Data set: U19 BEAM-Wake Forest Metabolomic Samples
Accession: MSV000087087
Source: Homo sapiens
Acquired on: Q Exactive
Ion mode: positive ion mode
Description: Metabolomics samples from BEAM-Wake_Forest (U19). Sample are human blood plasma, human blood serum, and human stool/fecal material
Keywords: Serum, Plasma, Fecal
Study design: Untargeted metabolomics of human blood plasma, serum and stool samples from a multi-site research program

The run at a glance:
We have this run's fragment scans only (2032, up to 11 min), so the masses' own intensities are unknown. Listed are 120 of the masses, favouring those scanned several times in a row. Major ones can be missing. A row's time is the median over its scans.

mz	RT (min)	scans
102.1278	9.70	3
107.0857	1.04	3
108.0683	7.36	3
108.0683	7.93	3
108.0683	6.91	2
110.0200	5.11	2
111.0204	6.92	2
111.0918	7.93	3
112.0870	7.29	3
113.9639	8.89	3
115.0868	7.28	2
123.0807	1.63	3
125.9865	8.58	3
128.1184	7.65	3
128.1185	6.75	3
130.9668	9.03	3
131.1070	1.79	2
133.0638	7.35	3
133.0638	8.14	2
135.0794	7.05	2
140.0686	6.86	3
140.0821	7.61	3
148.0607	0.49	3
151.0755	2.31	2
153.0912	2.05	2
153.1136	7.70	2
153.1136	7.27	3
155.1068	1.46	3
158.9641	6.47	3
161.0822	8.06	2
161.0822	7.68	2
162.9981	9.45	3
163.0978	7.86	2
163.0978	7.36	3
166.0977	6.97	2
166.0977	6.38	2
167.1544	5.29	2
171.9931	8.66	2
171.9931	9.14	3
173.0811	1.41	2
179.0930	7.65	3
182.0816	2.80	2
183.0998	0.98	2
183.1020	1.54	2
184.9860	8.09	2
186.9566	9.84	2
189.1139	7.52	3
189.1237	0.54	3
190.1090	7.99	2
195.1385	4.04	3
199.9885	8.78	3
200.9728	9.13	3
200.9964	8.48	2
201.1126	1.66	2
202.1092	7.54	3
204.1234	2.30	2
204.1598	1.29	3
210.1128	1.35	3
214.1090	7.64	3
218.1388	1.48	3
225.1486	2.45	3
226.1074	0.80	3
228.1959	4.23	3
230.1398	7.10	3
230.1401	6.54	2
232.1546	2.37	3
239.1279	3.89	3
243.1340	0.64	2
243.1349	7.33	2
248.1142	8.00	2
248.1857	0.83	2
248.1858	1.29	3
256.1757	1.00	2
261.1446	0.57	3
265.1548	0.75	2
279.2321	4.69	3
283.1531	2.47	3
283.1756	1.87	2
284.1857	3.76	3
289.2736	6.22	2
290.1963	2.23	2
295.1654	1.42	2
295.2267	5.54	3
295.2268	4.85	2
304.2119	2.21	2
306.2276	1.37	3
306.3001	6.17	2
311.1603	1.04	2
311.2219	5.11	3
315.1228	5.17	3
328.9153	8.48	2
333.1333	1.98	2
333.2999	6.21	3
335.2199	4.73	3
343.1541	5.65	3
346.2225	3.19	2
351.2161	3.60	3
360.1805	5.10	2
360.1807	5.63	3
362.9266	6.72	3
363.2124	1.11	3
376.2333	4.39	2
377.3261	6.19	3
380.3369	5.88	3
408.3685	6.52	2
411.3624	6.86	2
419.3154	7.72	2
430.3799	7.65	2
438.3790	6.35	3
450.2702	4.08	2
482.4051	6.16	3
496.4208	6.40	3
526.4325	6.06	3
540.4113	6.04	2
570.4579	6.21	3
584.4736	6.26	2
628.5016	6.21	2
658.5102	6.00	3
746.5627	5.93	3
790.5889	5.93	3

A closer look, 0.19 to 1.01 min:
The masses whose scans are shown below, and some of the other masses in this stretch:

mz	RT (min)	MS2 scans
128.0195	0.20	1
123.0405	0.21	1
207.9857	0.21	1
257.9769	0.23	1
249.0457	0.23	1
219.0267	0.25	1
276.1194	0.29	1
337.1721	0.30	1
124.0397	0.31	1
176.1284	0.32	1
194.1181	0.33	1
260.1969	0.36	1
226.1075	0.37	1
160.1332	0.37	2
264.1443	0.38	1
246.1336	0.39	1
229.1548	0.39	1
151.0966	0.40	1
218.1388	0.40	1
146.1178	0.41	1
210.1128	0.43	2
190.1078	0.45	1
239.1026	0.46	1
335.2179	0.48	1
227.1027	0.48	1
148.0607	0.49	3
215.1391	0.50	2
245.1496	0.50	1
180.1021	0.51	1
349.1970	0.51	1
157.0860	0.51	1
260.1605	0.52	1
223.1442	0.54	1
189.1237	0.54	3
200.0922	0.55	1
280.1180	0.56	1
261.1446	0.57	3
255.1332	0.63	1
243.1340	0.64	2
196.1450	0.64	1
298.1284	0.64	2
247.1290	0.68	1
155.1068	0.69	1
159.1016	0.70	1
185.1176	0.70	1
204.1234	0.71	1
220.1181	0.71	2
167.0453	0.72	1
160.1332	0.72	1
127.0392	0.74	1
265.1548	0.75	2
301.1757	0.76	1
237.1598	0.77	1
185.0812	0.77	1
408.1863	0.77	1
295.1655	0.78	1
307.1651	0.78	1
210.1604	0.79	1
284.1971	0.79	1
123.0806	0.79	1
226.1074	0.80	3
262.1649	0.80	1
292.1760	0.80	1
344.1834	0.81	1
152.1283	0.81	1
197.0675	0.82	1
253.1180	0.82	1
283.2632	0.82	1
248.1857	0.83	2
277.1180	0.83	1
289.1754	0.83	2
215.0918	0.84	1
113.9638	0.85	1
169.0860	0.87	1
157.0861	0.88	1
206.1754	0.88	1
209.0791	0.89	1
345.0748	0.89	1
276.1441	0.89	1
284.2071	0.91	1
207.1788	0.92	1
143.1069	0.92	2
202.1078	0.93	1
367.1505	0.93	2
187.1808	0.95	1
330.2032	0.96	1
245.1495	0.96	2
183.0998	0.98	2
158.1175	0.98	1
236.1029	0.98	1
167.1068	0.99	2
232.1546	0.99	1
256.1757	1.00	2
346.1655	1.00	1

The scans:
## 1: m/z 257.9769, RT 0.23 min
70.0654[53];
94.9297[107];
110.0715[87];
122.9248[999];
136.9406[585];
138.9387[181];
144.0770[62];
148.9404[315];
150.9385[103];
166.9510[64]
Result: Likely inorganic or metal-containing ion.

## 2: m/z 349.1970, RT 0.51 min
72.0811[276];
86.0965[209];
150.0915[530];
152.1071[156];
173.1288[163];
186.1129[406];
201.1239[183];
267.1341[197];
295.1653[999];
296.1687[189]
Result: Likely formula C15H28N2O7 ([M+H]+, ion C15H29N2O7+).
Peaks:
- 72.0811: C4H10N+
- 86.0965: C5H12N+
- 150.0915: C9H12NO+
- 152.1071: C9H14NO+
- 173.1288: C8H17N2O2+
- 186.1129: C9H16NO3+
- 201.1239: C9H17N2O3+
- 267.1341: C13H19N2O4+
- 295.1653: C15H23N2O4+ (loss of 3 H2O)

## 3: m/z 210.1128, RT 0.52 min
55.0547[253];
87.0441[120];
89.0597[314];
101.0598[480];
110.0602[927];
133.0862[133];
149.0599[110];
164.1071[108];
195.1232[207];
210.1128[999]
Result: Composition C11H16NO3+; not identified further.
Peaks:
- 55.0547: C4H7+
- 87.0441: C4H7O2+
- 101.0598: C5H9O2+
- 110.0602: C6H8NO+
- 149.0599: C9H9O2+ (loss of C2H7NO)
- 164.1071: C10H14NO+ (loss of CH2O2)
- 210.1128: C11H16NO3+ precursor

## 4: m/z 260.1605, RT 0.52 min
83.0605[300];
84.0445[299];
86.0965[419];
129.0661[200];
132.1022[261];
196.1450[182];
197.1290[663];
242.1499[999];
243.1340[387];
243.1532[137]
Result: Likely formula C11H21N3O4 ([M+H]+, ion C11H22N3O4+).
Candidates for C11H21N3O4 [M+H]+, with the chance of each:
- Gln-Ile, CCC(C)C(NC(=O)C(N)CCC(N)=O)C(=O)O 0.10
- Gln-Leu, CC(C)CC(NC(=O)C(N)CCC(N)=O)C(=O)O 0.06
- something else 0.84
Peaks:
- 83.0605: C4H7N2+
- 84.0445: C4H6NO+
- 86.0965: C5H12N+
- 129.0661: C5H9N2O2+
- 132.1022: C6H14NO2+
- 196.1450: C10H18N3O+ (loss of CH2O2 + H2O)
- 197.1290: C10H17N2O2+ (loss of CH5NO2)
- 242.1499: C11H20N3O3+ (loss of H2O)
- 243.1340: C11H19N2O4+ (loss of NH3)

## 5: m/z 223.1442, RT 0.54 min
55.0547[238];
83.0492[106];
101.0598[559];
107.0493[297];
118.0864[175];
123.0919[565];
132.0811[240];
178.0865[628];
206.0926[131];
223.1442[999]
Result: Ion formula probably C12H19N2O2+.
Peaks:
- 55.0547: C4H7+
- 83.0492: C5H7O+
- 101.0598: C5H9O2+
- 107.0493: C7H7O+
- 118.0864: C5H12NO2+
- 123.0919: C7H11N2+
- 132.0811: C9H10N+ (loss of C3H9NO2)
- 178.0865: C10H12NO2+ (loss of C2H7N)
- 223.1442: C12H19N2O2+ precursor

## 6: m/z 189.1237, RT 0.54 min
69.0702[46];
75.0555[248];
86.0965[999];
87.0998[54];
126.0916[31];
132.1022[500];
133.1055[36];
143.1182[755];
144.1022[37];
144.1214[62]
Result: Likely formula C8H16N2O3 ([M+H]+, ion C8H17N2O3+).
Candidates for C8H16N2O3 [M+H]+, with the chance of each:
- Gly-Ile, CCC(C)C(NC(=O)CN)C(=O)O 0.15
- Gly-Leu, CC(C)CC(NC(=O)CN)C(=O)O 0.12
- something else 0.73
Peaks:
- 69.0702: C5H9+
- 75.0555: C2H7N2O+
- 86.0965: C5H12N+
- 132.1022: C6H14NO2+ (loss of C2H3NO)
- 143.1182: C7H15N2O+ (loss of CH2O2)

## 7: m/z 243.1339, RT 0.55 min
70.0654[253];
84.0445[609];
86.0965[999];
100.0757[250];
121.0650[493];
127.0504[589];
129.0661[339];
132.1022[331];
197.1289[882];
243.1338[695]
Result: Composition C11H19N2O4+; not identified further.
Peaks:
- 70.0654: C4H8N+
- 84.0445: C4H6NO+
- 86.0965: C5H12N+
- 100.0757: C5H10NO+
- 121.0650: C8H9O+
- 127.0504: C5H7N2O2+
- 129.0661: C5H9N2O2+
- 132.1022: C6H14NO2+
- 197.1289: C10H17N2O2+ (loss of CH2O2)
- 243.1338: C11H19N2O4+ precursor

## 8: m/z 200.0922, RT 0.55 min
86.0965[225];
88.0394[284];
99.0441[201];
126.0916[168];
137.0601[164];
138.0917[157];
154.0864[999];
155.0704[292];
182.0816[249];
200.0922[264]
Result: Composition C9H14NO4+; not identified further.
Peaks:
- 86.0965: C5H12N+
- 88.0394: C3H6NO2+
- 99.0441: C5H7O2+
- 126.0916: C7H12NO+ (loss of C2H2O3)
- 137.0601: C8H9O2+ (loss of CH5NO2)
- 138.0917: C8H12NO+ (loss of CH2O3)
- 154.0864: C8H12NO2+ (loss of CH2O2)
- 155.0704: C8H11O3+ (loss of CH3NO)
- 182.0816: C9H12NO3+ (loss of H2O)
- 200.0922: C9H14NO4+ precursor

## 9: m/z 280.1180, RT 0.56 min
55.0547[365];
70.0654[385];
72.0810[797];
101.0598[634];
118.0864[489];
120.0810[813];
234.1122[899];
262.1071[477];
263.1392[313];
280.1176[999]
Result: Composition C14H18NO5+; not identified further.
Peaks:
- 55.0547: C4H7+
- 70.0654: C4H8N+
- 72.0810: C4H10N+
- 101.0598: C5H9O2+
- 118.0864: C5H12NO2+
- 120.0810: C8H10N+
- 234.1122: C13H16NO3+ (loss of CH2O2)
- 262.1071: C14H16NO4+ (loss of H2O)
- 280.1176: C14H18NO5+ precursor

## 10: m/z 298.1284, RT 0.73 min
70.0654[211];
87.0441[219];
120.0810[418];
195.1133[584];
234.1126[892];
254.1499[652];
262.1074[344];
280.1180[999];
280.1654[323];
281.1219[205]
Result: Likely formula C14H19NO6 ([M+H]+, ion C14H20NO6+).
Peaks:
- 70.0654: C4H8N+
- 87.0441: C4H7O2+
- 120.0810: C8H10N+
- 234.1126: C13H16NO3+ (loss of CH2O2 + H2O)
- 262.1074: C14H16NO4+ (loss of 2 H2O)
- 280.1180: C14H18NO5+ (loss of H2O)

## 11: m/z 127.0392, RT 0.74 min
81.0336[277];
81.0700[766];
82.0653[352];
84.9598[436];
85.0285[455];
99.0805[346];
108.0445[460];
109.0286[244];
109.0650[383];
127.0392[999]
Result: Ion formula probably C6H7O3+. Much of the strong signal is not assigned to this ion.

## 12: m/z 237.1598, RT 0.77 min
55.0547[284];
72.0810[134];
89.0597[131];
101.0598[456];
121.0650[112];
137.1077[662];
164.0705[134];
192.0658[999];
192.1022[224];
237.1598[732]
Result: Ion formula probably C13H21N2O2+.
Peaks:
- 55.0547: C4H7+
- 72.0810: C4H10N+
- 101.0598: C5H9O2+
- 121.0650: C8H9O+
- 137.1077: C8H13N2+
- 164.0705: C9H10NO2+ (loss of C4H11N)
- 192.1022: C11H14NO2+ (loss of C2H7N)
- 237.1598: C13H21N2O2+ precursor

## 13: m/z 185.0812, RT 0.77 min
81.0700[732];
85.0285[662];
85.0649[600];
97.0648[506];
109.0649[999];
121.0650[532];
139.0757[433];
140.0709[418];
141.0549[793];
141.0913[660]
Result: Mass differences fit CO2 to 141.0913, CH2O2 to 139.0757, CH2O2 + H2O to 121.0650. Small ions: 141.0913 C8H13O2+, 141.0549 C7H9O3+, 140.0709 C7H10NO2+, 139.0757 C8H11O2+, 121.0650 C8H9O+, 109.0649 C7H9O+, 97.0648 C6H9O+, 85.0649 C5H9O+, 85.0285 C4H5O2+, 81.0700 C6H9+. Formula: undetermined. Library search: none.

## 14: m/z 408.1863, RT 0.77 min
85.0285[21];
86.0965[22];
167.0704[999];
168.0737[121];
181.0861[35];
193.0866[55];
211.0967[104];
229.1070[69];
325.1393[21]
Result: Tentatively COc1cc(CC(O)CO)cc(OC)c1OC1OC(CO)C(O)C(O)C1O or a related isomer (C17H26O10, [M+NH4]+).
Peaks:
- 167.0704: C9H11O3+
- 193.0866: C11H13O3+
- 211.0967: C11H15O4+
- 229.1070: C11H17O5+

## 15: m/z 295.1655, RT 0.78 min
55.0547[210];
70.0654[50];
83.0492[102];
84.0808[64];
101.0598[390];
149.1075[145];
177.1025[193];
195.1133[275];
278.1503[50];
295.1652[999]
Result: Ion formula probably C15H23N2O4+.
Peaks:
- 55.0547: C4H7+
- 70.0654: C4H8N+
- 83.0492: C5H7O+
- 84.0808: C5H10N+
- 101.0598: C5H9O2+
- 149.1075: C9H13N2+
- 177.1025: C10H13N2O+
- 195.1133: C10H15N2O2+
- 295.1652: C15H23N2O4+ precursor

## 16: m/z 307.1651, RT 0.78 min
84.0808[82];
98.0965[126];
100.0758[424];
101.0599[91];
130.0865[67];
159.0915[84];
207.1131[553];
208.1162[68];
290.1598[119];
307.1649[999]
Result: Ion formula probably C16H23N2O4+. This ion alone may not settle the call.
Peaks:
- 84.0808: C5H10N+
- 98.0965: C6H12N+
- 100.0758: C5H10NO+
- 101.0599: C5H9O2+
- 130.0865: C6H12NO2+
- 159.0915: C10H11N2+
- 207.1131: C11H15N2O2+
- 307.1649: C16H23N2O4+ precursor

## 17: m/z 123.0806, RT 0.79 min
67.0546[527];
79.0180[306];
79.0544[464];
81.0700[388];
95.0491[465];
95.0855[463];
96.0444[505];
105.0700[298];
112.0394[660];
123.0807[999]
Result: Likely formula C8H10O ([M+H]+, ion C8H11O+).
Peaks:
- 67.0546: C5H7+ (loss of C3H4O)
- 79.0180: C5H3O+ (loss of C3H8)
- 79.0544: C6H7+ (loss of C2H4O)
- 81.0700: C6H9+ (loss of C2H2O)
- 95.0491: C6H7O+ (loss of C2H4)
- 95.0855: C7H11+ (loss of CO)
- 105.0700: C8H9+ (loss of H2O)
- 123.0807: C8H11O+ precursor

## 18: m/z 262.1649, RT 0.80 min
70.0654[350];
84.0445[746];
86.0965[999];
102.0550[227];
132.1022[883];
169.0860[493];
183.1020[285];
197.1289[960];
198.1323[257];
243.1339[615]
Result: Composition C12H24NO5+; not identified further. A better scan would help confirm this.
Peaks:
- 169.0860: C9H13O3+
- 183.1020: C10H15O3+

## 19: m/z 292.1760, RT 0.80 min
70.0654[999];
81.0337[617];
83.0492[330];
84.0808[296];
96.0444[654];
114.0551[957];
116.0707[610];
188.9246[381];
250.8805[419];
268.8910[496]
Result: Ion formula probably C13H26NO6+. A better scan would help confirm this.
Peaks:
- 70.0654: C4H8N+
- 81.0337: C5H5O+
- 83.0492: C5H7O+
- 84.0808: C5H10N+
- 96.0444: C5H6NO+
- 114.0551: C5H8NO2+
- 116.0707: C5H10NO2+

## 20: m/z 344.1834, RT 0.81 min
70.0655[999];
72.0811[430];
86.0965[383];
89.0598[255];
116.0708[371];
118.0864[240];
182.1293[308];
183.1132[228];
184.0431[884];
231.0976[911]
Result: Ion formula probably C15H26N3O6+.
Candidates for C15H25N3O6 [M+H]+, with the chance of each:
- Leu-Asp-Pro, CC(C)CC(N)C(=O)NC(CC(=O)O)C(=O)N1CCCC1C(=O)O 0.08
- Ile-Asp-Pro, CCC(C)C(N)C(=O)NC(CC(=O)O)C(=O)N1CCCC1C(=O)O 0.06
- something else 0.86
Peaks:
- 70.0655: C4H8N+
- 72.0811: C4H10N+
- 86.0965: C5H12N+
- 89.0598: C4H9O2+
- 116.0708: C5H10NO2+
- 118.0864: C5H12NO2+
- 182.1293: C9H16N3O+
- 183.1132: C9H15N2O2+
- 231.0976: C9H15N2O5+

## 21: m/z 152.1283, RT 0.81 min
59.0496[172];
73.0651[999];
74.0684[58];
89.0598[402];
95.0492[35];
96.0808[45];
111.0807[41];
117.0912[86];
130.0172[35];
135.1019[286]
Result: Tentatively 2-(2-Ethoxyethoxy)ethanol, CCOCCOCCO (C6H14O3, [M+NH4]+).
Candidates for C6H14O3 [M+NH4]+, with the chance of each:
- 2-(2-Ethoxyethoxy)ethanol, CCOCCOCCO 0.70
- something else 0.30
Peaks:
- 59.0496: C3H7O+
- 73.0651: C4H9O+
- 89.0598: C4H9O2+
- 117.0912: C6H13O2+ (loss of H2O + NH3)
- 135.1019: C6H15O3+ (loss of NH3)

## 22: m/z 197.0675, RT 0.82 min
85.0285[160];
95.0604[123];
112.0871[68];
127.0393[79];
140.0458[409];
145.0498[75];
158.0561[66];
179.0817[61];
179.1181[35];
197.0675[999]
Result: Formula candidates: C7H9N4O3+, score 0.50. The first would be C7H8N4O3 as [M+H]+. Assuming C7H9N4O3+: peaks explained: 158.0561 C5H8N3O3+, 140.0458 C5H6N3O2+, 95.0604 C5H7N2+, 85.0285 C4H5O2+. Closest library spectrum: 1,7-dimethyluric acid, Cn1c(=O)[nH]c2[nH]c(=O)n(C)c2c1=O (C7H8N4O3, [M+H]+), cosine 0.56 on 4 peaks; too weak to name it.

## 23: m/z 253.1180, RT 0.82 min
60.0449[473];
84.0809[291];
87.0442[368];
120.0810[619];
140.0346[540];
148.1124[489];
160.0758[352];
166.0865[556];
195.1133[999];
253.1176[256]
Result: Likely Ser-phe, NC(CO)C(=O)NC(Cc1ccccc1)C(=O)O or a close isomer (C12H16N2O4, [M+H]+).
Peaks:
- 60.0449: C2H6NO+
- 84.0809: C5H10N+
- 87.0442: C4H7O2+
- 120.0810: C8H10N+
- 140.0346: C6H6NO3+
- 148.1124: C10H14N+
- 160.0758: C10H10NO+ (loss of C2H7NO3)
- 166.0865: C9H12NO2+ (loss of C3H5NO2)
- 195.1133: C10H15N2O2+ (loss of C2H2O2)
- 253.1176: C12H17N2O4+ precursor

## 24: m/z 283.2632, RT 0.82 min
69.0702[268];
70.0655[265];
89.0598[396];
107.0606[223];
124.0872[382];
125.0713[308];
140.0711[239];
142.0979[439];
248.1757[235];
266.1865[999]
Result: Small ions: 89.0598 C4H9O2+, 70.0655 C4H8N+, 69.0702 C5H9+. Often a marker: 89.0598 (polyethylene glycol unit), 70.0655 (proline immonium); isomers are possible. Formula: undetermined. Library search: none.

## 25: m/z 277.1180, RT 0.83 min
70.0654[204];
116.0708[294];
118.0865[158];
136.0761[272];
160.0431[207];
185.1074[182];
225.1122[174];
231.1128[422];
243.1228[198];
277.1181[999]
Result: Ion formula probably C14H17N2O4+.
Peaks:
- 70.0654: C4H8N+
- 116.0708: C5H10NO2+
- 118.0865: C5H12NO2+
- 136.0761: C8H10NO+
- 185.1074: C12H13N2+ (loss of C2H4O4)
- 231.1128: C13H15N2O2+ (loss of CH2O2)
- 277.1181: C14H17N2O4+ precursor

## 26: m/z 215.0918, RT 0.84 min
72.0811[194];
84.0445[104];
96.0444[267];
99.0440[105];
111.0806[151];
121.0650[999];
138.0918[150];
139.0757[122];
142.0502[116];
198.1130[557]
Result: Ion formula probably C10H15O5+. A better scan would help confirm this. Much of the strong signal is not assigned to this ion.

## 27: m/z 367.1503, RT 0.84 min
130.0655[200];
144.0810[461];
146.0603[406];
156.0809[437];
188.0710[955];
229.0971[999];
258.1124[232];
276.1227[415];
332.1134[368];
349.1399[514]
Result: Likely formula C17H22N2O7 ([M+H]+, ion C17H23N2O7+).
Candidates for C17H22N2O7 [M+H]+, with the chance of each:
- 1-beta-D-Glucopyranosyl-L-tryptophan, NC(Cc1cn(C2OC(CO)C(O)C(O)C2O)c2ccccc12)C(=O)O 0.09
- Tryptophan 2-C-mannoside, NC(Cc1c(C2OC(CO)C(O)C(O)C2O)[nH]c2ccccc12)C(=O)O 0.06
- something else 0.85
Peaks:
- 130.0655: C9H8N+
- 144.0810: C10H10N+
- 146.0603: C9H8NO+
- 156.0809: C11H10N+
- 188.0710: C11H10NO2+
- 229.0971: C13H13N2O2+
- 258.1124: C15H16NO3+
- 276.1227: C15H18NO4+ (loss of C2H5NO3)
- 332.1134: C17H18NO6+ (loss of H2O + NH3)
- 349.1399: C17H21N2O6+ (loss of H2O)

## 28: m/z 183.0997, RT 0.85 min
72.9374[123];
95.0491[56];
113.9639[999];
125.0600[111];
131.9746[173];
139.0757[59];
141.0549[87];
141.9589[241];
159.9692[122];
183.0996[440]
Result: Likely inorganic or metal-containing ion. A better scan would help confirm this.

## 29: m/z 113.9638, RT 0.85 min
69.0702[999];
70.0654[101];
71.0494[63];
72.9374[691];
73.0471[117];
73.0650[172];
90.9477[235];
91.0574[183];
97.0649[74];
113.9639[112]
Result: Probably not a sample metabolite as such: iron adduct ion, FeC2H4NO+. A better scan would help confirm this.

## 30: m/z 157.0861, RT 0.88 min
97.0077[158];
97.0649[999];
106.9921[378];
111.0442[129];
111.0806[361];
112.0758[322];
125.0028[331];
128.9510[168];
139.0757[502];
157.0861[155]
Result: Likely formula C8H12O3 ([M+H]+, ion C8H13O3+). A better scan would help confirm this.
Peaks:
- 97.0649: C6H9O+ (loss of C2H4O2)
- 111.0442: C6H7O2+ (loss of C2H6O)
- 111.0806: C7H11O+ (loss of CH2O2)
- 139.0757: C8H11O2+ (loss of H2O)
- 157.0861: C8H13O3+ precursor

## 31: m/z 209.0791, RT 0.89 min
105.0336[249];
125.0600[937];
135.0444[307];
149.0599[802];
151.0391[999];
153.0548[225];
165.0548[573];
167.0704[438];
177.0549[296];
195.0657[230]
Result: Small ions: 167.0704 C9H11O3+, 153.0548 C8H9O3+, 125.0600 C7H9O2+. Formula: undetermined. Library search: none.

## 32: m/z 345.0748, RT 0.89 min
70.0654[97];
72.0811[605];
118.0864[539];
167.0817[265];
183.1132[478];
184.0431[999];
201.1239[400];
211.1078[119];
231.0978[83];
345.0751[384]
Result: Formula candidates: C13H17N2O7S+, score 0.66. The first would be C13H16N2O7S as [M+H]+. Assuming C13H17N2O7S+: assigned product ions: 231.0978 C9H15N2O5+, 211.1078 C10H15N2O3+, 184.0431 C8H10NO2S+, 183.1132 C9H15N2O2+, 167.0817 C8H11N2O2+, 118.0864 C5H12NO2+, 72.0811 C4H10N+, 70.0654 C4H8N+. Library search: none.

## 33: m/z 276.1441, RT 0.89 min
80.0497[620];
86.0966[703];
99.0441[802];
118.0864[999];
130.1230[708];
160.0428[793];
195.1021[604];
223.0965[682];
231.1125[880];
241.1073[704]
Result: Ion formula probably C12H22NO6+.
Peaks:
- 80.0497: C5H6N+
- 86.0966: C5H12N+
- 99.0441: C5H7O2+
- 118.0864: C5H12NO2+
- 130.1230: C7H16NO+
- 195.1021: C11H15O3+
- 223.0965: C12H15O4+ (loss of 2 H2O + NH3)
- 241.1073: C12H17O5+ (loss of H2O + NH3)

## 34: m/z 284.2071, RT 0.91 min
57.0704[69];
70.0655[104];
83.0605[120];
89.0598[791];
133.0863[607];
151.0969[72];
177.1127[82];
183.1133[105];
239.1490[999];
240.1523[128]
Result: Tentatively 3,6,9,12,15-Pentaoxaheptadecan-1-ol, CCOCCOCCOCCOCCOCCO (C12H26O6, [M+NH4]+). Likely class: Organooxygen compounds.
Candidates for C12H26O6 [M+NH4]+, with the chance of each:
- 3,6,9,12,15-Pentaoxaheptadecan-1-ol, CCOCCOCCOCCOCCOCCO 0.51
- something else 0.49
Peaks:
- 57.0704: C4H9+
- 89.0598: C4H9O2+
- 133.0863: C6H13O3+
- 151.0969: C6H15O4+
- 239.1490: C10H23O6+ (loss of C2H7N)

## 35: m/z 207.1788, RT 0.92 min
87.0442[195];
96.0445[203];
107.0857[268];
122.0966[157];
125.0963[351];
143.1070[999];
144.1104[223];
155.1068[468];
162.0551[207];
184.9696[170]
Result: Formula: undetermined. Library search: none.

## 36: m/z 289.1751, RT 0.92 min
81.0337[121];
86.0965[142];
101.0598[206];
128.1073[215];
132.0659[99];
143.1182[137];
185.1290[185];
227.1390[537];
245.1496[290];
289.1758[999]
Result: Ion formula probably C13H25N2O5+. A better scan would help confirm this.
Peaks:
- 81.0337: C5H5O+
- 86.0965: C5H12N+
- 101.0598: C5H9O2+
- 128.1073: C7H14NO+
- 132.0659: C5H10NO3+
- 143.1182: C7H15N2O+
- 185.1290: C9H17N2O2+
- 227.1390: C11H19N2O3+ (loss of C2H6O2)
- 245.1496: C11H21N2O4+ (loss of C2H4O)
- 289.1758: C13H25N2O5+ precursor

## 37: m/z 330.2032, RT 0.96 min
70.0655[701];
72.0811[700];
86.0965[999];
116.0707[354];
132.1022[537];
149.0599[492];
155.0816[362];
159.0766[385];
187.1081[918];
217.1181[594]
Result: Likely formula C15H27N3O5 ([M+H]+, ion C15H28N3O5+).
Peaks:
- 70.0655: C4H8N+
- 72.0811: C4H10N+
- 86.0965: C5H12N+
- 116.0707: C5H10NO2+
- 132.1022: C6H14NO2+
- 149.0599: C9H9O2+
- 155.0816: C7H11N2O2+
- 159.0766: C6H11N2O3+
- 187.1081: C8H15N2O3+
- 217.1181: C9H17N2O4+

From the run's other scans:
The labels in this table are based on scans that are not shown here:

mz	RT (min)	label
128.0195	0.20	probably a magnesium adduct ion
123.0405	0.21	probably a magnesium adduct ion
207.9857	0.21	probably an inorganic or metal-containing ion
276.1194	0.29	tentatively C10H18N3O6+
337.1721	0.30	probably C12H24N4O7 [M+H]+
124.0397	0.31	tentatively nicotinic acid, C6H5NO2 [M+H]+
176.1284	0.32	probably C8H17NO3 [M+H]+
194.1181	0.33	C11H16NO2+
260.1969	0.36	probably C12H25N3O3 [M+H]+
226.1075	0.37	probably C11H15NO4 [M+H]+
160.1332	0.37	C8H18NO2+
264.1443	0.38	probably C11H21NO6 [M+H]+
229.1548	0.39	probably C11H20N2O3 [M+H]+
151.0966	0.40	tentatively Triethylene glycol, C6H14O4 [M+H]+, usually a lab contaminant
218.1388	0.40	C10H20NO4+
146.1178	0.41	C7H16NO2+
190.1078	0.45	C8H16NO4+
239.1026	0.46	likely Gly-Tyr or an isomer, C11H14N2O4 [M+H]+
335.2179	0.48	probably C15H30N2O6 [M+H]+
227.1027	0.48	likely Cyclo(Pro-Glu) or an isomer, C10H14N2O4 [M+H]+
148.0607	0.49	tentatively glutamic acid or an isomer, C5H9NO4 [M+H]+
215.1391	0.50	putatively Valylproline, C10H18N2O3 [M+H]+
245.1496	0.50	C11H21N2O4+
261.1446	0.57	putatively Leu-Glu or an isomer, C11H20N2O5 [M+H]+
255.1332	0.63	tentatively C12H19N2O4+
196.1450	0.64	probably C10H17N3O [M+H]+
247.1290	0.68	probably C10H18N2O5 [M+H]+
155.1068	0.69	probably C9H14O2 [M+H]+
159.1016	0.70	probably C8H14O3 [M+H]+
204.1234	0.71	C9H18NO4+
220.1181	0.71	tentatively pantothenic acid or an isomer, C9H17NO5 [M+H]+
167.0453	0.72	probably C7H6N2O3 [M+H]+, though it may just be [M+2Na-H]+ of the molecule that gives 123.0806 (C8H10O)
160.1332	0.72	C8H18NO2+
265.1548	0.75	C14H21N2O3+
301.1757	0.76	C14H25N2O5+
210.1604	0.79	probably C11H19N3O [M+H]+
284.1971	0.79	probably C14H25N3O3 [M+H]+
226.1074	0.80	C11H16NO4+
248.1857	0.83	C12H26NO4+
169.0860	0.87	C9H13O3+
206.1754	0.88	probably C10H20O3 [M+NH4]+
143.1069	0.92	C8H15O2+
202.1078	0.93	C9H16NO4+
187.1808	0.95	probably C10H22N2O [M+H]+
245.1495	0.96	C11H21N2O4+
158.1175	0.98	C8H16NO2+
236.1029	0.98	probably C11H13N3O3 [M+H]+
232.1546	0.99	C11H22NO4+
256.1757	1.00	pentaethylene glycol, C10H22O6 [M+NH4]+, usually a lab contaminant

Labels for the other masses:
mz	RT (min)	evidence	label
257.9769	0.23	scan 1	probably an inorganic or metal-containing ion
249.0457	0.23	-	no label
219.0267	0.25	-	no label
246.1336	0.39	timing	probably [M+H-H2O]+ of the molecule that gives 264.1443 (C11H21NO6)
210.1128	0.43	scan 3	C11H16NO3+
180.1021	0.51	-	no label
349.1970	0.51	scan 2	probably C15H28N2O7 [M+H]+
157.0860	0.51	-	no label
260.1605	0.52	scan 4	probably C11H21N3O4 [M+H]+
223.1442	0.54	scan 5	tentatively C12H19N2O2+
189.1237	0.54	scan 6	probably C8H16N2O3 [M+H]+
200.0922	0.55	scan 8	C9H14NO4+
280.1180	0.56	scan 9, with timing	probably [M+H-H2O]+ of the molecule that gives 298.1284 (C14H19NO6)
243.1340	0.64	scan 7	C11H19N2O4+
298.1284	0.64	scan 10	probably C14H19NO6 [M+H]+
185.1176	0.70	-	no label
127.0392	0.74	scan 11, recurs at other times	tentatively C6H7O3+ (the spectrum may be mixed) (perhaps background, or a peak's tail)
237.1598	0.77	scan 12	tentatively C13H21N2O2+
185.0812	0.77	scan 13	no label
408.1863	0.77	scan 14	tentatively COc1cc(CC(O)CO)cc(OC)c1OC1OC(CO)C(O)C(O)C1O or an isomer, C17H26O10 [M+NH4]+
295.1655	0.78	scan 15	tentatively C15H23N2O4+
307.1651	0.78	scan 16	tentatively C16H23N2O4+
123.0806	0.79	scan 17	probably C8H10O [M+H]+
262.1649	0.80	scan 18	probably C12H24NO5+
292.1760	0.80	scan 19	tentatively C13H26NO6+
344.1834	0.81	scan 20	tentatively C15H26N3O6+
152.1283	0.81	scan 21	tentatively 2-(2-Ethoxyethoxy)ethanol, C6H14O3 [M+NH4]+, usually a lab contaminant
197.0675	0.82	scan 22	no label
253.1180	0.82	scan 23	likely Ser-phe or an isomer, C12H16N2O4 [M+H]+
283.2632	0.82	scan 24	no label
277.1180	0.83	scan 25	tentatively C14H17N2O4+
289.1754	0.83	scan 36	tentatively C13H25N2O5+
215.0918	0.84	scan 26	tentatively C10H15O5+ (the spectrum may be mixed)
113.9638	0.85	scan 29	probably an iron adduct ion
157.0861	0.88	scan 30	probably C8H12O3 [M+H]+
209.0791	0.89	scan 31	no label
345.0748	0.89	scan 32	no label
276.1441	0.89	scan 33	tentatively C12H22NO6+
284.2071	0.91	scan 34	tentatively 3,6,9,12,15-Pentaoxaheptadecan-1-ol, C12H26O6 [M+NH4]+, usually a lab contaminant
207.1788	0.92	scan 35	no label
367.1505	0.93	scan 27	probably C17H22N2O7 [M+H]+
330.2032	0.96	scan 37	probably C15H27N3O5 [M+H]+
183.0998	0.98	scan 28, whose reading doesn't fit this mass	no label
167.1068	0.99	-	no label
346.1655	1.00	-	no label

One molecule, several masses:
- At 0.38 min, 2 masses probably come from one molecule, C11H21NO6: 264.1443 [M+H]+ and 246.1336 [M+H-H2O]+.
- At 0.64 min, 2 masses probably come from one molecule, C14H19NO6: 298.1284 [M+H]+ and 280.1180 [M+H-H2O]+.